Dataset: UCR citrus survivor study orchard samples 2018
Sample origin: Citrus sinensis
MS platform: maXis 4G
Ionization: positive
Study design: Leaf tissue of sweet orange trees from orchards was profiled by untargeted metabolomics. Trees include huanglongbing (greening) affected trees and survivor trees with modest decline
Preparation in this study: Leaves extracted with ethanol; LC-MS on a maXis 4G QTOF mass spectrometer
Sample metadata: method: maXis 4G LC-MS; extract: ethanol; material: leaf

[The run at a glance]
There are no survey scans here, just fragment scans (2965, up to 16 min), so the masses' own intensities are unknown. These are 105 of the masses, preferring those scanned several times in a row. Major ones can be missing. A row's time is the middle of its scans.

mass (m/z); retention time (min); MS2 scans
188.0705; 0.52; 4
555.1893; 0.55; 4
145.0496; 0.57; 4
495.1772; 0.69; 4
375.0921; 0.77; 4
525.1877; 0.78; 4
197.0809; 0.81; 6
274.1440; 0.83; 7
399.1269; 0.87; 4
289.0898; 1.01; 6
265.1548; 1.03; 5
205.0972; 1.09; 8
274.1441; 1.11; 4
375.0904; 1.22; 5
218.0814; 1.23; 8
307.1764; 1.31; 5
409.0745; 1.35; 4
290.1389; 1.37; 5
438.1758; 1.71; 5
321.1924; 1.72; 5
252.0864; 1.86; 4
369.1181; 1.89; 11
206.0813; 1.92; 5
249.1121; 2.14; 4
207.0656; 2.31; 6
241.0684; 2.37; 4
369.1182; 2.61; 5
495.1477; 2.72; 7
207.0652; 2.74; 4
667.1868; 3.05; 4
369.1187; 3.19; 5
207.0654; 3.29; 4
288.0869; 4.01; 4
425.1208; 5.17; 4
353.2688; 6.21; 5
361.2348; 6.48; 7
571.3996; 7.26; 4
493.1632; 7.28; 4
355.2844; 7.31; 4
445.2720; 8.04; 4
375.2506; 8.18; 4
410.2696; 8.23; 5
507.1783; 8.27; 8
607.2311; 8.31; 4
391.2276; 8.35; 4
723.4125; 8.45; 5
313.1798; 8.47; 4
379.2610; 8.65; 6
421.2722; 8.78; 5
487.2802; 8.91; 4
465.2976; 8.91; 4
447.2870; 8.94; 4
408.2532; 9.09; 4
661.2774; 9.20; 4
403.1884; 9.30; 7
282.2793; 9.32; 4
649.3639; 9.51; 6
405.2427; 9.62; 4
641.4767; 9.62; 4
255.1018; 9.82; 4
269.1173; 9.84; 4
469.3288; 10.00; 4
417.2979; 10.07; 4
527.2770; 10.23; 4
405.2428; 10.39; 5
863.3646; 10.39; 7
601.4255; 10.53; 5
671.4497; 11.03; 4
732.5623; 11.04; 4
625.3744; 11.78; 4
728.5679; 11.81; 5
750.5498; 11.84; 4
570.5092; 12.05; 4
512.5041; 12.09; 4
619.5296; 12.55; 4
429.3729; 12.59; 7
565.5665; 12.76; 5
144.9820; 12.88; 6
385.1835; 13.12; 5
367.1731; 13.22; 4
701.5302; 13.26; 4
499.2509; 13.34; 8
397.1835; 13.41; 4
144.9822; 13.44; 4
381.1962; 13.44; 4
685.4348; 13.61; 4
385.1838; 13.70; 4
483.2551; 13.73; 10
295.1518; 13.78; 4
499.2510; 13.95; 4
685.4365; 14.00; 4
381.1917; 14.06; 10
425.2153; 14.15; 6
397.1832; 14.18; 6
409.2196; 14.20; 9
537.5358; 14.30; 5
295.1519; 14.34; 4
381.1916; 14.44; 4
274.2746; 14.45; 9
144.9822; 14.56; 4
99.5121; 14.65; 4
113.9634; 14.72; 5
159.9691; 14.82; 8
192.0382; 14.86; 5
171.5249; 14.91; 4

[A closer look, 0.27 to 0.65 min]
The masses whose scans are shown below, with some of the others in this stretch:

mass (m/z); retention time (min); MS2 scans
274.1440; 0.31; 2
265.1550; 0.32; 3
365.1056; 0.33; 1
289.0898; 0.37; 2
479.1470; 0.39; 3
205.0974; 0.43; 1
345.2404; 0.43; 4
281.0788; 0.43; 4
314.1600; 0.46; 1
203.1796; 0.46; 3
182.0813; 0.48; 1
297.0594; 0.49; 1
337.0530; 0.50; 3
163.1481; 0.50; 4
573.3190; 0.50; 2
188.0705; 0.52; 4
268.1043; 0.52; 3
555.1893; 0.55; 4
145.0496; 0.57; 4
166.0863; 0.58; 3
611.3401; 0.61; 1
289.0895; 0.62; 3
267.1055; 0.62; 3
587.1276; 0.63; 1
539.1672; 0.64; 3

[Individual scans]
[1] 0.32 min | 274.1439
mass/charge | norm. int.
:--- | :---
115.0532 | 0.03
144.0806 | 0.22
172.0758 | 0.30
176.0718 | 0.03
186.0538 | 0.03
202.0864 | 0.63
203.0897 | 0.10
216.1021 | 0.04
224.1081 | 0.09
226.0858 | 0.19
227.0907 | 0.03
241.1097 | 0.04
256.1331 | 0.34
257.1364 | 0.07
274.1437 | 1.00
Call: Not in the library, but it fragments like Ribalinine (Cn1c2c(c(=O)c3ccccc31)CC(O)C(C)(C)O2) offset by +14.0157 = +CH2. (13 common, 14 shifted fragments) So [M+H]+ of C16H19NO3. The scaffold is a hypothesis.
Peak formulas, by exact mass: 274.1437 precursor; 256.1331 C16H18NO2+ (H2O lost); 226.0858 C14H12NO2+; 216.1021 C13H14NO2+ (C3H6O lost); 202.0864 C12H12NO2+ (C4H8O lost); 172.0758 C11H10NO+ (C5H10O2 lost); 144.0806 C10H10N+ (C6H10O3 lost); 115.0532 C9H7+ (C7H13NO3 lost)

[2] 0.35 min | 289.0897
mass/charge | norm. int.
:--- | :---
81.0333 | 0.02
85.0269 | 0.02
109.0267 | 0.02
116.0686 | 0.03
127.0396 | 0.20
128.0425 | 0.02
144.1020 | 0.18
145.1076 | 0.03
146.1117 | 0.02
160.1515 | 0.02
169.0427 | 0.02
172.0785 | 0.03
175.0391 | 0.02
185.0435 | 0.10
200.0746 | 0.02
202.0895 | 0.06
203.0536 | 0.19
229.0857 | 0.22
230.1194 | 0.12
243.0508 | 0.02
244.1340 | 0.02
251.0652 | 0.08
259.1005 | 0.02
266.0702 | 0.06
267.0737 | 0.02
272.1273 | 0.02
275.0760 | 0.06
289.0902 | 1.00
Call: Ion C10H18NaO8+, likely [M+Na]+ of C10H18O8; structure open.

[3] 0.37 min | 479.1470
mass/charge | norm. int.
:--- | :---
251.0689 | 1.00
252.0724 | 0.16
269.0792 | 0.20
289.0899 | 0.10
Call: Ion formula C28H24NaO6+; adduct and structure open.

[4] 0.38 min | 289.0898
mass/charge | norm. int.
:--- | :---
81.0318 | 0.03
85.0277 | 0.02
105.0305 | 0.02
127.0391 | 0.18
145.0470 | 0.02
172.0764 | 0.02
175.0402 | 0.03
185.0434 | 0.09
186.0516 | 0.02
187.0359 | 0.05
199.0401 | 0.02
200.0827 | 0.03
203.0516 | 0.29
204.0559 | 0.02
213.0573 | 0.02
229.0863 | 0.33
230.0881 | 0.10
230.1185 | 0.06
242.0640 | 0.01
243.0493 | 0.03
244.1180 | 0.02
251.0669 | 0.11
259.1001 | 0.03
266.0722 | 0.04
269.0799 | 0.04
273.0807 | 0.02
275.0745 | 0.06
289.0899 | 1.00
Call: Ion C10H18NaO8+, likely [M+Na]+ of C10H18O8; structure open.

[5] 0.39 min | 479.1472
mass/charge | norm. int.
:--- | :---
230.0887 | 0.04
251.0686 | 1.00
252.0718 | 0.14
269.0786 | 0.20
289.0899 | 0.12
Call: Ion formula C28H24NaO6+; adduct and structure open.

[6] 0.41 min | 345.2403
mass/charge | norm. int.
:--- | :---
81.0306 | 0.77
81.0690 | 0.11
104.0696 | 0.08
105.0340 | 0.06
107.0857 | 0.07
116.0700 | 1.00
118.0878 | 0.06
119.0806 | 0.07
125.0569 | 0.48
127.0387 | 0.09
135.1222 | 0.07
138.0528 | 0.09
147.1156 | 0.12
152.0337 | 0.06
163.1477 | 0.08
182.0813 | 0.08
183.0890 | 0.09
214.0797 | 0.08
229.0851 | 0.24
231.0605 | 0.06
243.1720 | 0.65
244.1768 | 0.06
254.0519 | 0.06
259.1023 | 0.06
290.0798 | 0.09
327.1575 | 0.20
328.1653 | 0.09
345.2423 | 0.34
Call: Tentative composition C20H34NaO3+. This scan alone may not settle the call.
Peak formulas, by exact mass: 345.2423 precursor; 243.1720 C15H24NaO+ (C5H10O2 lost); 163.1477 C12H19+ (C8H15NaO3 lost); 127.0387 C6H7O3+; 125.0569 C5H10NaO2+; 107.0857 C8H11+; 105.0340 C7H5O+; 81.0690 C6H9+; 81.0306 C3H6NaO+

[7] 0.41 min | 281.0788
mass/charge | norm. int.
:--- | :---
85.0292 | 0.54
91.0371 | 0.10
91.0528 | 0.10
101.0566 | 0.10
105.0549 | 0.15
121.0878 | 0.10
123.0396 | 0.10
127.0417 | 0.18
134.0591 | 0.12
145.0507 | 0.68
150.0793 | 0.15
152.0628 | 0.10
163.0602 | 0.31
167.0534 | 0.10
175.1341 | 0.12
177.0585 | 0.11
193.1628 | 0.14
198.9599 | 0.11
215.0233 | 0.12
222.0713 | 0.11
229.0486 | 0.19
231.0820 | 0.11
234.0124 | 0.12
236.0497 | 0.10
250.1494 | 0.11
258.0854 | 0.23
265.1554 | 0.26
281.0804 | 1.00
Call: Small ions: 163.0602 C6H11O5+, 145.0507 C7H5N4+, 105.0549 C4H9O3+. Possible markers: 163.0602 (hexose oxonium). No formula scored well. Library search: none.

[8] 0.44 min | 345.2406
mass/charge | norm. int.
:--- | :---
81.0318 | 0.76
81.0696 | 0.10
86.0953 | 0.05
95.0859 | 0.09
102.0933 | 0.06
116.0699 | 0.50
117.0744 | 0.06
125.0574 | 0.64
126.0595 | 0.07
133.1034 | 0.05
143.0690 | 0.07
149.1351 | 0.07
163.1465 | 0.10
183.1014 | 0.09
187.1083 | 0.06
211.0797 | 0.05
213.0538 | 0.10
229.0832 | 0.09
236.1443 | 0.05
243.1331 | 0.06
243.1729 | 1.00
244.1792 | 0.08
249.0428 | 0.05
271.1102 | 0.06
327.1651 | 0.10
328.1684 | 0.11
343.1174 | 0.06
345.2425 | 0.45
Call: Tentative composition C20H34NaO3+.

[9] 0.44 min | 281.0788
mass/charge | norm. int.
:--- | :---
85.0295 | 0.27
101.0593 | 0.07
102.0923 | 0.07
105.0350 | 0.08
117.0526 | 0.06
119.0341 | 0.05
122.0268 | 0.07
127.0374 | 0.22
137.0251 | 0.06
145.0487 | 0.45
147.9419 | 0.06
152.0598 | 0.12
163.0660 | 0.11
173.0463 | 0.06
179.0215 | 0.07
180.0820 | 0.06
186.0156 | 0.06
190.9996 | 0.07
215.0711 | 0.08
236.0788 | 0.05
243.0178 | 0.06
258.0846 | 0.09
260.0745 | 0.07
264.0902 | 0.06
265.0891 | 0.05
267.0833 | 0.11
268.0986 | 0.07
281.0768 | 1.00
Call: Small ions: 119.0341 C4H7O4+, 101.0593 C5H9O2+. No formula scored well. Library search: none.

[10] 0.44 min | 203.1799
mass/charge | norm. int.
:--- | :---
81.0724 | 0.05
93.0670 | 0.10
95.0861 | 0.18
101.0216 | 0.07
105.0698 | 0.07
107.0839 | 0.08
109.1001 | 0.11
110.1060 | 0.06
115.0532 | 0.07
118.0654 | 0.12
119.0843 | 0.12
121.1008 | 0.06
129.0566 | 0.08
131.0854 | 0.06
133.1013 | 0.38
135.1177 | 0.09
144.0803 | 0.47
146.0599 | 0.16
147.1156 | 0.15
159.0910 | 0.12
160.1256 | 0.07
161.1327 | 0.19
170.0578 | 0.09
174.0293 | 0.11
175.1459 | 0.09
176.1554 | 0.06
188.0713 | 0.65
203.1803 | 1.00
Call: Ion formula C15H23+; adduct and structure open. This scan alone may not settle the call.

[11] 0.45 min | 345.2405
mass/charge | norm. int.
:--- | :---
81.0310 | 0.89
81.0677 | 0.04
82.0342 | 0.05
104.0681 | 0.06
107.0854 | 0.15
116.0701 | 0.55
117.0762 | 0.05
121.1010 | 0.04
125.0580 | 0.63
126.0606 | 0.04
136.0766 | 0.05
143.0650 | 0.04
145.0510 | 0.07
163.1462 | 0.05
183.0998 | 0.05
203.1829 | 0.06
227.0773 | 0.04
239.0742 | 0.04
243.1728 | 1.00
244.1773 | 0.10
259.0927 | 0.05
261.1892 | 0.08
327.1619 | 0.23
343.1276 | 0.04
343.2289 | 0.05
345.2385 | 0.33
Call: Tentative composition C20H34NaO3+. This scan alone may not settle the call.

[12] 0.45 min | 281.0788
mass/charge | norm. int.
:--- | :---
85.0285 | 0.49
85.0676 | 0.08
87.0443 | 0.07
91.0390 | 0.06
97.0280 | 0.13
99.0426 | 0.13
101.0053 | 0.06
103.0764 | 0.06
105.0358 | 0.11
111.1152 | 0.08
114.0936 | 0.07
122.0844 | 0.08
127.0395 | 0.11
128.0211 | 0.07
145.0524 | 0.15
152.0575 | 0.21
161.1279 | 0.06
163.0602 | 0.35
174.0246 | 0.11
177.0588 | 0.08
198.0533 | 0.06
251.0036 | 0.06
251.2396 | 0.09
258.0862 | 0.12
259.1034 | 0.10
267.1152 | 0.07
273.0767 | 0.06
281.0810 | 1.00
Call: Small ions: 163.0602 C6H11O5+, 161.1279 C7H17N2O2+, 97.0280 C5H5O2+, 91.0390 C3H7O3+, 87.0443 C4H7O2+, 85.0285 C4H5O2+. Possible markers: 163.0602 (hexose oxonium). No formula scored well. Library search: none.

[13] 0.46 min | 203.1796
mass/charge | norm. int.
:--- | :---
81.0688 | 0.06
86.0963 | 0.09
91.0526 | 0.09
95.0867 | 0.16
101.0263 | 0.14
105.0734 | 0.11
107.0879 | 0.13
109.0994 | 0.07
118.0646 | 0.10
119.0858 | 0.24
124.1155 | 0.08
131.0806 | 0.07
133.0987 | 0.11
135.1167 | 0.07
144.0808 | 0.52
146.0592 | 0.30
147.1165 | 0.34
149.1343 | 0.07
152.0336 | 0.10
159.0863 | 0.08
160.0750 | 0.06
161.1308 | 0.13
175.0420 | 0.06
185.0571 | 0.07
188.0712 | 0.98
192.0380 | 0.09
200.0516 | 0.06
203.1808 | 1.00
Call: Precursor loses C4H8 to 147.1165. Small ions: 147.1165 C11H15+, 135.1167 C10H15+, 119.0858 C9H11+. No formula scored well. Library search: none.

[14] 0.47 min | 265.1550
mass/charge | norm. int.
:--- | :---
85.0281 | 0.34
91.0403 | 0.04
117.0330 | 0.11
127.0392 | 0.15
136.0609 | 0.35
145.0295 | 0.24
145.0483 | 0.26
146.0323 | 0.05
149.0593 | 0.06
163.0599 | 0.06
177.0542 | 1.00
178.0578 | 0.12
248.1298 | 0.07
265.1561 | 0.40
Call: Small ions: 127.0392 C6H7O3+, 85.0281 C4H5O2+. No formula scored well. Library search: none.

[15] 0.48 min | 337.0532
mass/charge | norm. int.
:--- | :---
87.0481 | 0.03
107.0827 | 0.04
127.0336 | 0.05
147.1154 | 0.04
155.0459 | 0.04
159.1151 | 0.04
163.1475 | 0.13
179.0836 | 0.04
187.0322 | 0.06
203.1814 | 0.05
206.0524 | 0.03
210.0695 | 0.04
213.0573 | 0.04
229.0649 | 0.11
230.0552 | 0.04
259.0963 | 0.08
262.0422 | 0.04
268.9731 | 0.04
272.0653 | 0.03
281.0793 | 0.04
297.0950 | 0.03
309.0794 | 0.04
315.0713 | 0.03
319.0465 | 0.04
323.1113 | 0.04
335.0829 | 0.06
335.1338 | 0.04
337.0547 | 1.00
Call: No formula scored well. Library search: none.

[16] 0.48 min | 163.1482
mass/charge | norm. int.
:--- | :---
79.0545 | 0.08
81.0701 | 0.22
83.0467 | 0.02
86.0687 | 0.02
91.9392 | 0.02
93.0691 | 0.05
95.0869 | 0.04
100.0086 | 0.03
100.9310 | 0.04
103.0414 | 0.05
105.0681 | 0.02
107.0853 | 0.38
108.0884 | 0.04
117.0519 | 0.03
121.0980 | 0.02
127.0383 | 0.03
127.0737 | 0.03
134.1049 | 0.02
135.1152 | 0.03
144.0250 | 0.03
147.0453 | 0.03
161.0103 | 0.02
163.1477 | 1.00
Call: Ion formula C12H19+; adduct and structure open. This scan alone may not settle the call.
Peak formulas, by exact mass: 163.1477 precursor; 107.0853 C8H11+ (C4H8 lost); 93.0691 C7H9+ (C5H10 lost); 81.0701 C6H9+ (C6H10 lost); 79.0545 C6H7+ (C6H12 lost)

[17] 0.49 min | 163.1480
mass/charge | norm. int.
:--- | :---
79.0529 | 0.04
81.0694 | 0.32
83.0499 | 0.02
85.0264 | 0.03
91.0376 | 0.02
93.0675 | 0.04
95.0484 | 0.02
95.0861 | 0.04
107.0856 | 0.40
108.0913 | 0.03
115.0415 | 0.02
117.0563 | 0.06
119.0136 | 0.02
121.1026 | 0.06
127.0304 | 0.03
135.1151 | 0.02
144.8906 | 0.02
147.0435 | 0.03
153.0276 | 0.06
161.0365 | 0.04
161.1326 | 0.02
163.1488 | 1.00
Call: Ion formula C12H19+; adduct and structure open. This scan alone may not settle the call.
Peak formulas, by exact mass: 163.1488 precursor; 107.0856 C8H11+ (C4H8 lost); 95.0861 C7H11+ (C5H8 lost); 81.0694 C6H9+ (C6H10 lost)

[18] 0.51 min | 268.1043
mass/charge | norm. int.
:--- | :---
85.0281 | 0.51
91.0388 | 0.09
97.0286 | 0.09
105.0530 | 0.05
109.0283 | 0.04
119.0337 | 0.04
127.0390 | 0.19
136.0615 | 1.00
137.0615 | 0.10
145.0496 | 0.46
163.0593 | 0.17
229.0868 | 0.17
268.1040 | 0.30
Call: Precursor loses C5H8O4 to 136.0615. Tentative formulas, best first: C10H14N5O4+, score 0.89. The first would be C10H13N5O4 as [M+H]+. Under C10H14N5O4+: fragment formulas: 145.0496 C6H9O4+, 136.0615 C5H6N5+, 127.0390 C6H7O3+, 119.0337 C4H7O4+, 109.0283 C6H5O2+, 97.0286 C5H5O2+, 91.0388 C3H7O3+, 85.0281 C4H5O2+. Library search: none.

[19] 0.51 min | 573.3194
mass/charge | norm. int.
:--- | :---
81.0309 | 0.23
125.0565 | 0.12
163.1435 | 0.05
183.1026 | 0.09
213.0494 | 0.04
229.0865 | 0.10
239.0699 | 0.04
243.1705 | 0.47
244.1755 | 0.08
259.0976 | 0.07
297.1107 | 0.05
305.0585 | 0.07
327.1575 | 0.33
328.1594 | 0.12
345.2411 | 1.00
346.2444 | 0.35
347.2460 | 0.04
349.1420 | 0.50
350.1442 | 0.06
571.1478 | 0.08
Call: Tentative composition C34H46NaO6+.
Peak formulas, by exact mass: 349.1420 C22H21O4+; 345.2411 C22H33O3+; 239.0699 C15H11O3+; 229.0865 C14H13O3+; 125.0565 C5H10NaO2+; 81.0309 C3H6NaO+

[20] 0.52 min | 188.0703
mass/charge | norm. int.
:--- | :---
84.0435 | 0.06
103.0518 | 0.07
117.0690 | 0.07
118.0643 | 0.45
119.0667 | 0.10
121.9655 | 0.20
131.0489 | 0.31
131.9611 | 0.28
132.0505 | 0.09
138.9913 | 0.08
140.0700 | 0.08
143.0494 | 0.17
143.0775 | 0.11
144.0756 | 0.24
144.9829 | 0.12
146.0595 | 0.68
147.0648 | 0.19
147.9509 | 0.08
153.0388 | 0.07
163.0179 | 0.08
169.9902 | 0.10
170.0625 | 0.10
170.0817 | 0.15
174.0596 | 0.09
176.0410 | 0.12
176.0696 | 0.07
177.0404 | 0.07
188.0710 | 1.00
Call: Ion formula C11H10NO2+; adduct and structure open.

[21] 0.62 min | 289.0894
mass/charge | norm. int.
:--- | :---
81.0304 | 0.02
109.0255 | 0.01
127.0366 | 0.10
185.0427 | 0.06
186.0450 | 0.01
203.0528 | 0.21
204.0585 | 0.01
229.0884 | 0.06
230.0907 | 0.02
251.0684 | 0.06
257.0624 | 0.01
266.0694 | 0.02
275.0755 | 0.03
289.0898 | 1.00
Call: Ion C10H18NaO8+, likely [M+Na]+ of C10H18O8; structure open.
Candidates for C10H18O8 [M+Na]+, with the chance of each: CC(C)(OC1OC(CO)C(O)C(O)C1O)C(=O)O: 0.50; something else: 0.50
Peak formulas, by exact mass: 289.0898 precursor; 257.0624 C9H14NaO7+ (CH4O lost); 203.0528 C6H12NaO6+ (C4H6O2 lost); 185.0427 C6H10NaO5+ (C4H8O3 lost); 127.0366 C4H8NaO3+ (C6H10O5 lost); 109.0255 C4H6NaO2+ (C6H12O6 lost); 81.0304 C3H6NaO+

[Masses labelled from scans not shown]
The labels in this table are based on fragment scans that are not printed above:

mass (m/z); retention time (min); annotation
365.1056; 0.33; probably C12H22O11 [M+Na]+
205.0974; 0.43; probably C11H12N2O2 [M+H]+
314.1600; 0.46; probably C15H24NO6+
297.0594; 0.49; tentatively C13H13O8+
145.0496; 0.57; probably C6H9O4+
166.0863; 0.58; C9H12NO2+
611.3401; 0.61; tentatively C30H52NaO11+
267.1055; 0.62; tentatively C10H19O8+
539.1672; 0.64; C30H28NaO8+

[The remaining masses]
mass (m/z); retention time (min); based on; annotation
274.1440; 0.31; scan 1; probably C16H19NO3 [M+H]+
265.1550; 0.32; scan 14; unlabelled
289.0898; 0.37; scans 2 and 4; probably C10H18O8 [M+Na]+
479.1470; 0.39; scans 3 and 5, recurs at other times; probably C28H24NaO6+ (perhaps background, or a peak's tail)
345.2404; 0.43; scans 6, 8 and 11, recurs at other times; tentatively C20H34NaO3+ (perhaps background, or a peak's tail)
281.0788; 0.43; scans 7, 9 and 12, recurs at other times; unlabelled (perhaps background, or a peak's tail)
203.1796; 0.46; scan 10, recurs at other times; probably C15H23+ (perhaps background, or a peak's tail)
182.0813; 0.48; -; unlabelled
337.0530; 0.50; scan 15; unlabelled
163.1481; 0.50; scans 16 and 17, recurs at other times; probably C12H19+ (perhaps background, or a peak's tail)
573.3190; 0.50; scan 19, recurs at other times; tentatively C34H46NaO6+ (perhaps background, or a peak's tail)
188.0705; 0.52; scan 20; probably C11H10NO2+
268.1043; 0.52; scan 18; unlabelled
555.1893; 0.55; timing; probably [2M+Na]+ of the molecule that gives 289.0895 (C10H18O8)
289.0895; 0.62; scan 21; probably C10H18O8 [M+Na]+
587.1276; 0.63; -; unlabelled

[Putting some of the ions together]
- At 0.62 min, 2 masses probably come from one molecule, C10H18O8: 289.0895 [M+Na]+ and 555.1893 [2M+Na]+.